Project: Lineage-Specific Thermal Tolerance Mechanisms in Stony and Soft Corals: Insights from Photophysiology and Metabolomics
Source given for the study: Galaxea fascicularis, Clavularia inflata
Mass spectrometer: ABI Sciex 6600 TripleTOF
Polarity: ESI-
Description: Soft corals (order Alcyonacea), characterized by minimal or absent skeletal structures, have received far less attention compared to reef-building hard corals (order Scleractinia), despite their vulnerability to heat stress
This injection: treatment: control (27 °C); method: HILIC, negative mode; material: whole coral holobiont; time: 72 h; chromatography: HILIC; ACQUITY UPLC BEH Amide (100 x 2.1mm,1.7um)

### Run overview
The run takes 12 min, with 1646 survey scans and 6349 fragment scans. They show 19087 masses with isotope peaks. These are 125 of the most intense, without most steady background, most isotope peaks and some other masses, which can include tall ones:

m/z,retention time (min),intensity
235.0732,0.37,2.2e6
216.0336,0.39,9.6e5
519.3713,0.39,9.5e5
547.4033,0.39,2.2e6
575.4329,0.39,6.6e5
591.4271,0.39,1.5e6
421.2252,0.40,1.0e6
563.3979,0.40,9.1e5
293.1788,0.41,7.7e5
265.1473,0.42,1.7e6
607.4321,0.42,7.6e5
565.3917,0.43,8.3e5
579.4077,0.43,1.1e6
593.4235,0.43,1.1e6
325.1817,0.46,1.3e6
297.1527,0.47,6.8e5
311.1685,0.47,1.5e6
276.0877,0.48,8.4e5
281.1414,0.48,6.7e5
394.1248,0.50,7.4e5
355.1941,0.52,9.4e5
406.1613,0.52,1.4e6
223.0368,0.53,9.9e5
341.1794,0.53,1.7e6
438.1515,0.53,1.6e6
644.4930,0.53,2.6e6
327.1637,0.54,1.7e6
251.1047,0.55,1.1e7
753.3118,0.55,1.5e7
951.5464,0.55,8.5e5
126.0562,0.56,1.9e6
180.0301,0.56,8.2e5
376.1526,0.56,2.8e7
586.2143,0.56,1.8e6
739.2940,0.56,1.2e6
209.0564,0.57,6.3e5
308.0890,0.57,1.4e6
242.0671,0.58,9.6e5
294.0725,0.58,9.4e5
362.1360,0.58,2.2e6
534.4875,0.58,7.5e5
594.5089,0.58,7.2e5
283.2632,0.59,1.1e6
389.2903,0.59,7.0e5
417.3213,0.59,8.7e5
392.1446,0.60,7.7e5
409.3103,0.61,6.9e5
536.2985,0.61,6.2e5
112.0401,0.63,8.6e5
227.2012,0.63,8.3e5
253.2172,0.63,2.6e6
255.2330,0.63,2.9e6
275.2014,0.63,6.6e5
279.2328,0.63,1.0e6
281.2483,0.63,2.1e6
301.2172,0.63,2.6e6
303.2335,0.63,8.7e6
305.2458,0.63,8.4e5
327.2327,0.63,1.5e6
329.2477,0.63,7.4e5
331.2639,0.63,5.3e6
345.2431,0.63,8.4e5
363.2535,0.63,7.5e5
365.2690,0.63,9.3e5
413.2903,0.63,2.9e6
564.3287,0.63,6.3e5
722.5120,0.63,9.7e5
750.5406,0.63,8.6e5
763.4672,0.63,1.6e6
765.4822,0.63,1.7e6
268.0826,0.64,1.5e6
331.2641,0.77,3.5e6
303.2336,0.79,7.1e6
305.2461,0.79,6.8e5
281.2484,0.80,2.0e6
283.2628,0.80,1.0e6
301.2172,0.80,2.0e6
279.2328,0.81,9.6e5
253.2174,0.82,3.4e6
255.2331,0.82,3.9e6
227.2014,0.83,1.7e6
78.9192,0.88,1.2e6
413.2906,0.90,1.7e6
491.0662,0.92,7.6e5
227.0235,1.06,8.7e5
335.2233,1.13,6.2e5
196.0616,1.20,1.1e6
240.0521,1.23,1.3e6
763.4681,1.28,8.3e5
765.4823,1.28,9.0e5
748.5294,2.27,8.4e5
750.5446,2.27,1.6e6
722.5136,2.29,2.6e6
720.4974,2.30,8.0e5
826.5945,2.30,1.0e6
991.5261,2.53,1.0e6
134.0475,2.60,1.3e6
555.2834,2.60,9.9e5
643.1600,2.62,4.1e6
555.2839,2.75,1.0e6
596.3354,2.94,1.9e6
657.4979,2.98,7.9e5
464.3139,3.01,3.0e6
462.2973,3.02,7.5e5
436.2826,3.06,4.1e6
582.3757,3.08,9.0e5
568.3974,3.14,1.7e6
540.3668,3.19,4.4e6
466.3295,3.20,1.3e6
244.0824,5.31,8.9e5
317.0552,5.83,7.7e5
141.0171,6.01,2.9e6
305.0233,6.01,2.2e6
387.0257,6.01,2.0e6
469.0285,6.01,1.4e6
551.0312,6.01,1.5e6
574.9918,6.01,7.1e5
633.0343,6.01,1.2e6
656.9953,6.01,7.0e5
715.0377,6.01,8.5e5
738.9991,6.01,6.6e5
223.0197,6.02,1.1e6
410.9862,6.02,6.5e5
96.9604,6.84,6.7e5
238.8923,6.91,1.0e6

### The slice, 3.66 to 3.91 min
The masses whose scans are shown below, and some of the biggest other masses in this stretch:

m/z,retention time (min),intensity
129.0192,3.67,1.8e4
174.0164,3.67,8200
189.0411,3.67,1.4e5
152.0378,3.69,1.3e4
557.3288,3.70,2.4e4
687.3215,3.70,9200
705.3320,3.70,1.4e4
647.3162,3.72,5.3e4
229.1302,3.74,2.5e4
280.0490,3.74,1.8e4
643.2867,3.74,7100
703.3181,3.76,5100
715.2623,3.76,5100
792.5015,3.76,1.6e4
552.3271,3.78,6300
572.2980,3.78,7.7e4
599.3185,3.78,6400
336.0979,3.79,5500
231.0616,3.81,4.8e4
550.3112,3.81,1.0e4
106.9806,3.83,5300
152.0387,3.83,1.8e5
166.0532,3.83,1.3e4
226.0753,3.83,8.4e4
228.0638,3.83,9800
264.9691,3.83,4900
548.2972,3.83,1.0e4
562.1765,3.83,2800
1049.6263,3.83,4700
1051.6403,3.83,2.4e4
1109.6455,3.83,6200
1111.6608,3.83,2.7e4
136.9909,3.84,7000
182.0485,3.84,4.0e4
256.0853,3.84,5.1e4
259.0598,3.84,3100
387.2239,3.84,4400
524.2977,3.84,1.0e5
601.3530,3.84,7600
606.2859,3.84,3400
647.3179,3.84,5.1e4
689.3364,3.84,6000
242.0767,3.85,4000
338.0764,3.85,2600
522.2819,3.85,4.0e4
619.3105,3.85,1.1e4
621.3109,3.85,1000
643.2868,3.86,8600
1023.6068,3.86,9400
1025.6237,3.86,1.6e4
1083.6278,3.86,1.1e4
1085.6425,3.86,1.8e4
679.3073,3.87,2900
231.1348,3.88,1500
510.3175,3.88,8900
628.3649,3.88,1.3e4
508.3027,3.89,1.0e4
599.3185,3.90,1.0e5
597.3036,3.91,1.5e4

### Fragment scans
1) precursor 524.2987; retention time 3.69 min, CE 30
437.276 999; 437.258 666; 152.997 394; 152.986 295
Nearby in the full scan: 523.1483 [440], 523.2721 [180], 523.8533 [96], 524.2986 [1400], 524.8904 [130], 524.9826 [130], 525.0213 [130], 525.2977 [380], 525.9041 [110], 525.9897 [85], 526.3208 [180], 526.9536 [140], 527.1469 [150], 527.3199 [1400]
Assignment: The ion is C24H47NO9P-.

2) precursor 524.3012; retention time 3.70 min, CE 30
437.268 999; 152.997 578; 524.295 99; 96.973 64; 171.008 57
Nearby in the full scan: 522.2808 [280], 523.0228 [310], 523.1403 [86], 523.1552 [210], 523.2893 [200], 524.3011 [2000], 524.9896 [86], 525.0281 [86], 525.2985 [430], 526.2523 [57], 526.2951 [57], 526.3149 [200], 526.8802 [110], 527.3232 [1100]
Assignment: Probably LPS 18:0, C24H48NO9P, as [M-H]-.
Peak assignments: 524.295 = C24H47NO9P- precursor; 437.268 = C21H42O7P- loss of C3H5NO2; 152.997 = C3H6O5P-

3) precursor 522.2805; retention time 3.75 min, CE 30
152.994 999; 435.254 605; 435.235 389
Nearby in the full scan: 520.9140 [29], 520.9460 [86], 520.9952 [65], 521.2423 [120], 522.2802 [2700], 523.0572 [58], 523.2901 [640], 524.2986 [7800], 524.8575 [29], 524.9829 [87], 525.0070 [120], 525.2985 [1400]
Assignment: Probably LPS 18:1, C24H46NO9P, as [M-H]-.
Peak assignments: 152.994 = C3H6O5P-

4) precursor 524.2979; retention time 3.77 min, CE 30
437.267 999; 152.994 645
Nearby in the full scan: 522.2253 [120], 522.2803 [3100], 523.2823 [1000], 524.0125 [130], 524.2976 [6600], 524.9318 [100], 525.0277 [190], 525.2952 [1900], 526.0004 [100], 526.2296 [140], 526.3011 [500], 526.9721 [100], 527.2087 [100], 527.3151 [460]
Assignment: Probably LPS 18:0, C24H48NO9P, as [M-H]-.
Peak assignments: 437.267 = C21H42O7P- loss of C3H5NO2

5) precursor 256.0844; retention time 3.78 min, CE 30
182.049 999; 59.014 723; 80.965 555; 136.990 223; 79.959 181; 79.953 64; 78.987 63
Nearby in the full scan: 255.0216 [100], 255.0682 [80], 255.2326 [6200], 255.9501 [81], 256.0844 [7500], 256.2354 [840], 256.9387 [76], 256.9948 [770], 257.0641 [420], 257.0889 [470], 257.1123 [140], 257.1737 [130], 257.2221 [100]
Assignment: Candidate ion formulas, none certain: C8H18NO6S-, score 0.60. Top candidate: [M-H]- of C8H19NO6S. Assuming C8H18NO6S-: fragments: 182.049 C5H12NO4S-, 136.990 C3H5O4S-, 80.965 HO3S-, 78.987 CH3O2S-, 59.014 C2H3O2-.

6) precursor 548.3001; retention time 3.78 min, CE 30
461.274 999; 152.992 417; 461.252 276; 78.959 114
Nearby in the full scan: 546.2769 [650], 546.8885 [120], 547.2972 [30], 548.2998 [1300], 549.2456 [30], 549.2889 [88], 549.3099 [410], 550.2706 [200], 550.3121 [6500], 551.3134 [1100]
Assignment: Tentative composition C26H47NO9P-.

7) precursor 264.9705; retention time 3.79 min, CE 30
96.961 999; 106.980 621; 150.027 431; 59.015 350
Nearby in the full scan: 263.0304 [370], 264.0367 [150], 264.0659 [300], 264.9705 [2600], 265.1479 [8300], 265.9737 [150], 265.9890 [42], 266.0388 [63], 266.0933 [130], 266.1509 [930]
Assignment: Reads as inorganic or metal-containing ion. The spectrum may be mixed.

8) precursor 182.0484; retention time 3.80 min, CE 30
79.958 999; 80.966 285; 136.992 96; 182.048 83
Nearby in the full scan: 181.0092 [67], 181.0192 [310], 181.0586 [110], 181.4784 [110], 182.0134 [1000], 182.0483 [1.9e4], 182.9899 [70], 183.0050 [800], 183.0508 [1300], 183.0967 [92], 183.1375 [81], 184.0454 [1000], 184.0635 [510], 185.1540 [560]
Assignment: Ion C5H12NO4S-, likely [M-H]- of C5H13NO4S; structure open.
Possible structures for C5H13NO4S [M-H]- (probability): CN(C)C(O)CCS(=O)(=O)O (in silico) (14%); none of these (86%)
Peak assignments: 182.048 = C5H12NO4S- precursor; 136.992 = C3H5O4S- loss of C2H7N; 80.966 = HO3S-

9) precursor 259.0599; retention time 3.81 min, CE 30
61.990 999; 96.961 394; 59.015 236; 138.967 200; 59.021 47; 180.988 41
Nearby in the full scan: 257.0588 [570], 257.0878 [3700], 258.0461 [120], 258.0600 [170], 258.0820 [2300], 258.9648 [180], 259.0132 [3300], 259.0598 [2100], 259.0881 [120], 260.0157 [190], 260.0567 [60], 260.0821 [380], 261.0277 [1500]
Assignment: Candidate ion formulas, none certain: C6H15N2O7S-, score 0.09. Low-mass fragments fit 59.015 C2H3O2-. The spectrum may be mixed.

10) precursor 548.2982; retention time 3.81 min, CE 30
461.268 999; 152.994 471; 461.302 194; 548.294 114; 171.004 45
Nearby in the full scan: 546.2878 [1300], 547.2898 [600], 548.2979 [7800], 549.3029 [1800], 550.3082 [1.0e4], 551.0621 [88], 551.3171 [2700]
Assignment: Ion C26H47NO9P-, likely [M-H]- of C26H48NO9P; structure open.
Peak assignments: 548.294 = C26H47NO9P- precursor; 461.302 = C24H46O6P- loss of C2HNO3; 461.268 = C23H42O7P- loss of C3H5NO2

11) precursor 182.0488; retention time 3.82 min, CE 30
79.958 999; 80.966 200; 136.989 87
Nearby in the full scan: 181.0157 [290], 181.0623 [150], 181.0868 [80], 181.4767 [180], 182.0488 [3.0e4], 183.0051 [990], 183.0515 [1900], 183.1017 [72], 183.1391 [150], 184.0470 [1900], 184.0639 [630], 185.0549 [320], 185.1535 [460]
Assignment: Ion C5H12NO4S-, likely [M-H]- of C5H13NO4S; structure open.
Possible structures for C5H13NO4S [M-H]- (probability): CN(C)C(O)CCS(=O)(=O)O (in silico) (14%); none of these (86%)
Peak assignments: 80.966 = HO3S-

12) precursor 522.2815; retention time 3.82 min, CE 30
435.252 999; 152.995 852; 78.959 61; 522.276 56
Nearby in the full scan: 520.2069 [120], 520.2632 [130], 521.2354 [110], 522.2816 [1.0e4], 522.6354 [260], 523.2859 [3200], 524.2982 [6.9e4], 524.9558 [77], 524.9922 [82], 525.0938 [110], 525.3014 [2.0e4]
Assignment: [M-H]- of LPS 18:1, C24H46NO9P.
Peak assignments: 435.252 = C21H40O7P- loss of C3H5NO2; 152.995 = C3H6O5P-; 78.959 = O3P-

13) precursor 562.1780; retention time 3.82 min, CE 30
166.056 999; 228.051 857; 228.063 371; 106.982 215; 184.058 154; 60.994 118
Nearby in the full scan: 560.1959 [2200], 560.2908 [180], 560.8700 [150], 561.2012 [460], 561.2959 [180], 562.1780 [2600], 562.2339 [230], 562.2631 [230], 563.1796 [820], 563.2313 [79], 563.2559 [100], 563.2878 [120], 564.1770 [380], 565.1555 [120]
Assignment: Candidate ion formulas, none certain: C22H33N3O12P-, score 0.17.

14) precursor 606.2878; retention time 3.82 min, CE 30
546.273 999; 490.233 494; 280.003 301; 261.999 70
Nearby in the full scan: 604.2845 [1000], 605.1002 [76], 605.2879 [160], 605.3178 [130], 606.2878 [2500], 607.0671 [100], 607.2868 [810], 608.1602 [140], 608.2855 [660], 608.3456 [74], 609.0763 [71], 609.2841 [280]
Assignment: Tentative composition C28H47NO11P-. The selected precursor is its M+2 isotope peak.

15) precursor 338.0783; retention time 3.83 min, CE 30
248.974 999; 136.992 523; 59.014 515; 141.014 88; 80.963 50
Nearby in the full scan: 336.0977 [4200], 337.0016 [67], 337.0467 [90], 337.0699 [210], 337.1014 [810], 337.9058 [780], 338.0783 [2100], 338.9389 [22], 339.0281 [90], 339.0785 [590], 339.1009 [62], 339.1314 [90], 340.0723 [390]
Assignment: Candidate ion formulas, none certain: C15H17FN3OS2-, score 0.89; C14H16N3O5S-, score 0.09. Top candidate: [M-H]- of C15H18FN3OS2.

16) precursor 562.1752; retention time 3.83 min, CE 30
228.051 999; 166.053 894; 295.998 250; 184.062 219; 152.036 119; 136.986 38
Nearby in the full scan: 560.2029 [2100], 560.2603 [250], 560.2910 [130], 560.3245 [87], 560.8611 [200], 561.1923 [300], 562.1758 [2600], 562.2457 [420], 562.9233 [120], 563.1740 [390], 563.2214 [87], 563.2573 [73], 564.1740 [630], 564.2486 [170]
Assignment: Candidate ion formulas, none certain: C27H32NO10S-, score 0.36.

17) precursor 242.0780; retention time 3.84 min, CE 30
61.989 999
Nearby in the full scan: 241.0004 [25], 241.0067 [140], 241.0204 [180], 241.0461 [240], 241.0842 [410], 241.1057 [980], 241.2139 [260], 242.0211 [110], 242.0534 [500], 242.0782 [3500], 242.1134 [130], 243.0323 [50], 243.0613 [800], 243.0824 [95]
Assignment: Tentative composition C9H12N3O5-.

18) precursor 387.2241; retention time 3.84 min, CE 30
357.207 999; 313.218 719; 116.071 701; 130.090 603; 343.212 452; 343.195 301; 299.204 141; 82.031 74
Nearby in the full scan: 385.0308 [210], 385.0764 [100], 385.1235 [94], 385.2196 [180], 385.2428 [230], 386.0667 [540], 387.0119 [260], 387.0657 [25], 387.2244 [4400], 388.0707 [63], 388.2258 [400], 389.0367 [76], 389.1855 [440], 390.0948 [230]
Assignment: Tentative composition C17H31N4O6-. A better scan would help confirm this. Some main peaks are unassigned, so the spectrum may be mixed.

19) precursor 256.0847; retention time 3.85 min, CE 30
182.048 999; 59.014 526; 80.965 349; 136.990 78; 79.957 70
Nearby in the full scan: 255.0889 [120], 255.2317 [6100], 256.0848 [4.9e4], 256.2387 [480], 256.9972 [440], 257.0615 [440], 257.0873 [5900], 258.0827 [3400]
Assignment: Candidate ion formulas, none certain: C8H18NO6S-, score 0.61. Top candidate: [M-H]- of C8H19NO6S. Assuming C8H18NO6S-: fragment formulas: 182.048 C5H12NO4S-, 136.990 C3H5O4S-, 80.965 HO3S-, 59.014 C2H3O2-.

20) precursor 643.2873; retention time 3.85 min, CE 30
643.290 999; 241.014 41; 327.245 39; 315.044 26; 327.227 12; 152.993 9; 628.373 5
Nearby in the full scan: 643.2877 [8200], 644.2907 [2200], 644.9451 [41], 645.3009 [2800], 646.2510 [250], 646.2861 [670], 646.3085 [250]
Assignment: Probably LPI 22:6, C31H49O12P, as [M-H]-.

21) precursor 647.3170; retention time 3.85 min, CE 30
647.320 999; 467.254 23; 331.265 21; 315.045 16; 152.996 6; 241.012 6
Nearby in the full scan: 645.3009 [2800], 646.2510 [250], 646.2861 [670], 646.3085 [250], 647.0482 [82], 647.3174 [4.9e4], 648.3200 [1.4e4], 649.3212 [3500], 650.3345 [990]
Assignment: Level 3: LPI 22:4 | C31H53O12P | [M-H]-.
Peak assignments: 647.320 = C31H52O12P- precursor; 467.254 = C25H40O6P-; 331.265 = C22H35O2-; 152.996 = C3H6O5P-

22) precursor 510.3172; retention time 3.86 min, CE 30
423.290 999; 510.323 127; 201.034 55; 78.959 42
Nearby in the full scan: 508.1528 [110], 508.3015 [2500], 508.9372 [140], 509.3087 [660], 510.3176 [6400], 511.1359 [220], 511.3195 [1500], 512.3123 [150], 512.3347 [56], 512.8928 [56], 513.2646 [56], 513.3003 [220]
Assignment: The ion is C24H49NO8P-. A better scan would help confirm this.

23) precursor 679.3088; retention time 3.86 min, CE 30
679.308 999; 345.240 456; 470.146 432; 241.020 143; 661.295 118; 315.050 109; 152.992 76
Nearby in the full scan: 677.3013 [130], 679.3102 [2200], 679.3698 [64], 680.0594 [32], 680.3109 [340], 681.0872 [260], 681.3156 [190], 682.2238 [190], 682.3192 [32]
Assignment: A weak lead: LPI 20:4, C29H49O12P, [M+CH3COO]-. Another ion of the same compound would help confirm this.
Peak assignments: 679.308 = C31H52O14P- precursor; 661.295 = C31H50O13P- loss of H2O; 345.240 = C22H33O3-

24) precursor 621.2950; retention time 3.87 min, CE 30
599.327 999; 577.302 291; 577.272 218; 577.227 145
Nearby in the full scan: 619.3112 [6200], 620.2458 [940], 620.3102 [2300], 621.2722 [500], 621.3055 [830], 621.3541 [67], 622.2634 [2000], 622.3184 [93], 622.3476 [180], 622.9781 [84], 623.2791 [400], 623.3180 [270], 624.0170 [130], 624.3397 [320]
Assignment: Tentative composition C27H51NaO12P-. Another ion of the same compound would help confirm this.

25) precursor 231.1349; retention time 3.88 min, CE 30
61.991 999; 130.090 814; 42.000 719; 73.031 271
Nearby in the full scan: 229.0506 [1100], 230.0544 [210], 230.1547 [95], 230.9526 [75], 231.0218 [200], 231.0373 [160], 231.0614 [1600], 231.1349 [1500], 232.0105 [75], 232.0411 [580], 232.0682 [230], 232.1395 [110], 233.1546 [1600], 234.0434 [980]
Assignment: Tentative composition C10H19N2O4-. A better scan would help confirm this. Some main peaks are unassigned, so the spectrum may be mixed. The spectrum may be mixed.

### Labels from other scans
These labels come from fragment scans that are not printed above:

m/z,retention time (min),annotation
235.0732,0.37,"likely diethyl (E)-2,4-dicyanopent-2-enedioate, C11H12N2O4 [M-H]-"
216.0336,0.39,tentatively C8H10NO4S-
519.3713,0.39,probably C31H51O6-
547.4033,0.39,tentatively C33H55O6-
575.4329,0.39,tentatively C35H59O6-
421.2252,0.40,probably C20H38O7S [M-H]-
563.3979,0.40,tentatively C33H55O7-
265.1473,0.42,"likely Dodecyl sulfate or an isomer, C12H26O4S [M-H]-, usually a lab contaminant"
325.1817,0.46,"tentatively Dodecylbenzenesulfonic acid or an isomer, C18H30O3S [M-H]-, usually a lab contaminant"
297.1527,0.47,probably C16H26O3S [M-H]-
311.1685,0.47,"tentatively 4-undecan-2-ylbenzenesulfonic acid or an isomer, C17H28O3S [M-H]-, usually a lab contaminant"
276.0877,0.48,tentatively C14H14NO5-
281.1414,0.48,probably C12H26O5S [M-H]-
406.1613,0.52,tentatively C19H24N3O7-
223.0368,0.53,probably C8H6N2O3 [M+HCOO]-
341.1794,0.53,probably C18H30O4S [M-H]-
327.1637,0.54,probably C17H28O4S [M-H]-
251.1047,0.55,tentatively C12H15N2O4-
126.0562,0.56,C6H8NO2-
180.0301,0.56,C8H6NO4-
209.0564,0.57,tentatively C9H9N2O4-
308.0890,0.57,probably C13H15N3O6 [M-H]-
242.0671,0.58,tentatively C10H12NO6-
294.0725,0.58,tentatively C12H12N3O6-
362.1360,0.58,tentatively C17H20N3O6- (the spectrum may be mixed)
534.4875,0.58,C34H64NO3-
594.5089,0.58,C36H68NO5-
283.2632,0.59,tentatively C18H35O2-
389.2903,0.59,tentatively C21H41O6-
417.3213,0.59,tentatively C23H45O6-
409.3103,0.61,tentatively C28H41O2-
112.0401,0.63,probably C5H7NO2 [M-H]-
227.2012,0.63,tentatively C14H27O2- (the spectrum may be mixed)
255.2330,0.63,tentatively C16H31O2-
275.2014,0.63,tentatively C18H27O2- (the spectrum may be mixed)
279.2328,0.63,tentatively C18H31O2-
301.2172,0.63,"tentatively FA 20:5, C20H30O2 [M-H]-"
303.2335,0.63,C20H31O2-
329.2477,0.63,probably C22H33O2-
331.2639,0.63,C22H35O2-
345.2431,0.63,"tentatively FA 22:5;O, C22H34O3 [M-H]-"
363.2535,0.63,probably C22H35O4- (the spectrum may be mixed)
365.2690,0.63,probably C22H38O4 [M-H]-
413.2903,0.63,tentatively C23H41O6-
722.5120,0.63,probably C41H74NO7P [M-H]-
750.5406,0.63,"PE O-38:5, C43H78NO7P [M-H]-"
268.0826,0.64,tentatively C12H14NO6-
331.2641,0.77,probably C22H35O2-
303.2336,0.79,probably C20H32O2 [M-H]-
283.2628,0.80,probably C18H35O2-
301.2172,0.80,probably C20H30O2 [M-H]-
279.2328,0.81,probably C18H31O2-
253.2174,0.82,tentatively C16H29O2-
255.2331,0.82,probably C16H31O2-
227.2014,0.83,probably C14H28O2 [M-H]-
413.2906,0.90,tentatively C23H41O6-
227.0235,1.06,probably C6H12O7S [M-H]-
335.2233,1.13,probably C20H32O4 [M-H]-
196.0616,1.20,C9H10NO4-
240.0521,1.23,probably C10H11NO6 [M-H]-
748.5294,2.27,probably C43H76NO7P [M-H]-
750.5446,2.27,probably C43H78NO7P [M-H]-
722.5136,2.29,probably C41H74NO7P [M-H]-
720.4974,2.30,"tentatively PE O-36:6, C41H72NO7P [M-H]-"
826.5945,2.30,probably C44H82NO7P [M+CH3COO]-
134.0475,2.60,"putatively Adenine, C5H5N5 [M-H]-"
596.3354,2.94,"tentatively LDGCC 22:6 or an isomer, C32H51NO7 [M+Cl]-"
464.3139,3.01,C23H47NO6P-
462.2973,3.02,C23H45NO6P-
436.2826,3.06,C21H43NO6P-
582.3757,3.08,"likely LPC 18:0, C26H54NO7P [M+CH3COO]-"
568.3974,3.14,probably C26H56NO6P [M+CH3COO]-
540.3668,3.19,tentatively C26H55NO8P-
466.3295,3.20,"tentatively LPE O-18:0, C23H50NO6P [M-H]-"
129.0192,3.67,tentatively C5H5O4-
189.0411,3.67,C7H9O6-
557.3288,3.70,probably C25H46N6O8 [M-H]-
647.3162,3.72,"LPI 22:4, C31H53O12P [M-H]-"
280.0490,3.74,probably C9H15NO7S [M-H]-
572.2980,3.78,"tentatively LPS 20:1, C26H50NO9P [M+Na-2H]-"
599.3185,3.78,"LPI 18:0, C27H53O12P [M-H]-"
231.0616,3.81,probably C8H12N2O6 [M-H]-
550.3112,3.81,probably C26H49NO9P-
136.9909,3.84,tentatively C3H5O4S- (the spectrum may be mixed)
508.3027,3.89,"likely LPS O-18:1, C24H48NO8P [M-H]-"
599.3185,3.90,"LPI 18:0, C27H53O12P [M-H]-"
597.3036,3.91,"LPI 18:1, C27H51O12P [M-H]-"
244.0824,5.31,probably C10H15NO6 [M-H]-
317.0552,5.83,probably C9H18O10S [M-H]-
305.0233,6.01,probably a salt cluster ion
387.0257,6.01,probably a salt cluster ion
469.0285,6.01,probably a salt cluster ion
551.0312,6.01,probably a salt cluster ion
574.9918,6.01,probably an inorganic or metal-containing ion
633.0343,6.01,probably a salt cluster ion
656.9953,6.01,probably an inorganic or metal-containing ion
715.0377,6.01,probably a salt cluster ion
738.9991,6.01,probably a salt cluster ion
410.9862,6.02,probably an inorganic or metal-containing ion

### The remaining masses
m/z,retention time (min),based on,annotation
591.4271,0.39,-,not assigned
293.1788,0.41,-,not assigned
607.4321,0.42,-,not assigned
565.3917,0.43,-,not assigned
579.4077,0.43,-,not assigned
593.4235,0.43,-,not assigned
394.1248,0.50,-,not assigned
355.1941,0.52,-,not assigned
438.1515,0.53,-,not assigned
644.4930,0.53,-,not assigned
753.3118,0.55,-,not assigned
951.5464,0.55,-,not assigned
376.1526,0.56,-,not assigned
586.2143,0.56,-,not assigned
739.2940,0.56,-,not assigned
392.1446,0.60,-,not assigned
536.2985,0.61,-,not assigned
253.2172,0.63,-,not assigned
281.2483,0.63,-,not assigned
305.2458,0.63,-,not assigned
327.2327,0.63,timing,probably [M-H-H2O]- of the molecule that gives 345.2431 (tentatively FA 22:5;O)
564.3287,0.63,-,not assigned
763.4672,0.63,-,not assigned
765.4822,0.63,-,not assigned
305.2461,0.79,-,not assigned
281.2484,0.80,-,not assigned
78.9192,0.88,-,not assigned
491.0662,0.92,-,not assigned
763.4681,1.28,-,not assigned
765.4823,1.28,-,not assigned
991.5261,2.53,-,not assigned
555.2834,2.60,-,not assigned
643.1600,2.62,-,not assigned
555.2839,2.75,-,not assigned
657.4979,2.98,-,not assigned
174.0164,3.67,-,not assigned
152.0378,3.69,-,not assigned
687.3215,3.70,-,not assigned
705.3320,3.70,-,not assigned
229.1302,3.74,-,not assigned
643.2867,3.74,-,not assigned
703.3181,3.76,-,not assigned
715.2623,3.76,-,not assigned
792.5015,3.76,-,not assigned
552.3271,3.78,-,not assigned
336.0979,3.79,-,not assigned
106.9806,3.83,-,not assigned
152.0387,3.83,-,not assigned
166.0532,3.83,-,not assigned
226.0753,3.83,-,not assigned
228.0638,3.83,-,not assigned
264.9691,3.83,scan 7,probably an inorganic or metal-containing ion
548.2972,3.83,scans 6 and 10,probably C26H48NO9P [M-H]-
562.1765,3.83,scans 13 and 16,not assigned
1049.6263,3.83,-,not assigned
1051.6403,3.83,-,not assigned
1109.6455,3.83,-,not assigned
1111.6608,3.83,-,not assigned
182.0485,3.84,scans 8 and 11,probably C5H13NO4S [M-H]-
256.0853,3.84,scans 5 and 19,not assigned
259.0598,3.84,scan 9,not assigned
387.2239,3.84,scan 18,tentatively C17H31N4O6- (the spectrum may be mixed)
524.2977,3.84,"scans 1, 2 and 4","likely LPS 18:0, C24H48NO9P [M-H]-"
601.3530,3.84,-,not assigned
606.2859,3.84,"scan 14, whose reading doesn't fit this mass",not assigned
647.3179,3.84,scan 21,"LPI 22:4, C31H53O12P [M-H]-"
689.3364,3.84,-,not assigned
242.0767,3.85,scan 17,tentatively C9H12N3O5-
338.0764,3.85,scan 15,not assigned
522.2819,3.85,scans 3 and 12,"likely LPS 18:1, C24H46NO9P [M-H]-"
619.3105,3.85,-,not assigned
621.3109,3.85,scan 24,tentatively C27H51NaO12P-
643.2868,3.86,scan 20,"likely LPI 22:6, C31H49O12P [M-H]-"
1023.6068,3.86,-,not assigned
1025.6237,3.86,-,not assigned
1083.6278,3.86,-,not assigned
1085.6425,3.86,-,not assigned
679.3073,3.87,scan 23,"tentatively LPI 20:4, C29H49O12P [M+CH3COO]-"
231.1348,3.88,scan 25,tentatively C10H19N2O4- (the spectrum may be mixed)
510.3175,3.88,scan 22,probably C24H49NO8P-
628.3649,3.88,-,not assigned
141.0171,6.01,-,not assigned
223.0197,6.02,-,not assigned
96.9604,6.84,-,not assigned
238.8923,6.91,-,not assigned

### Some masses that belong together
- At 0.63 min, 2 masses probably come from one molecule, tentatively FA 22:5;O (C22H34O3): 345.2431 [M-H]- and 327.2327 [M-H-H2O]-.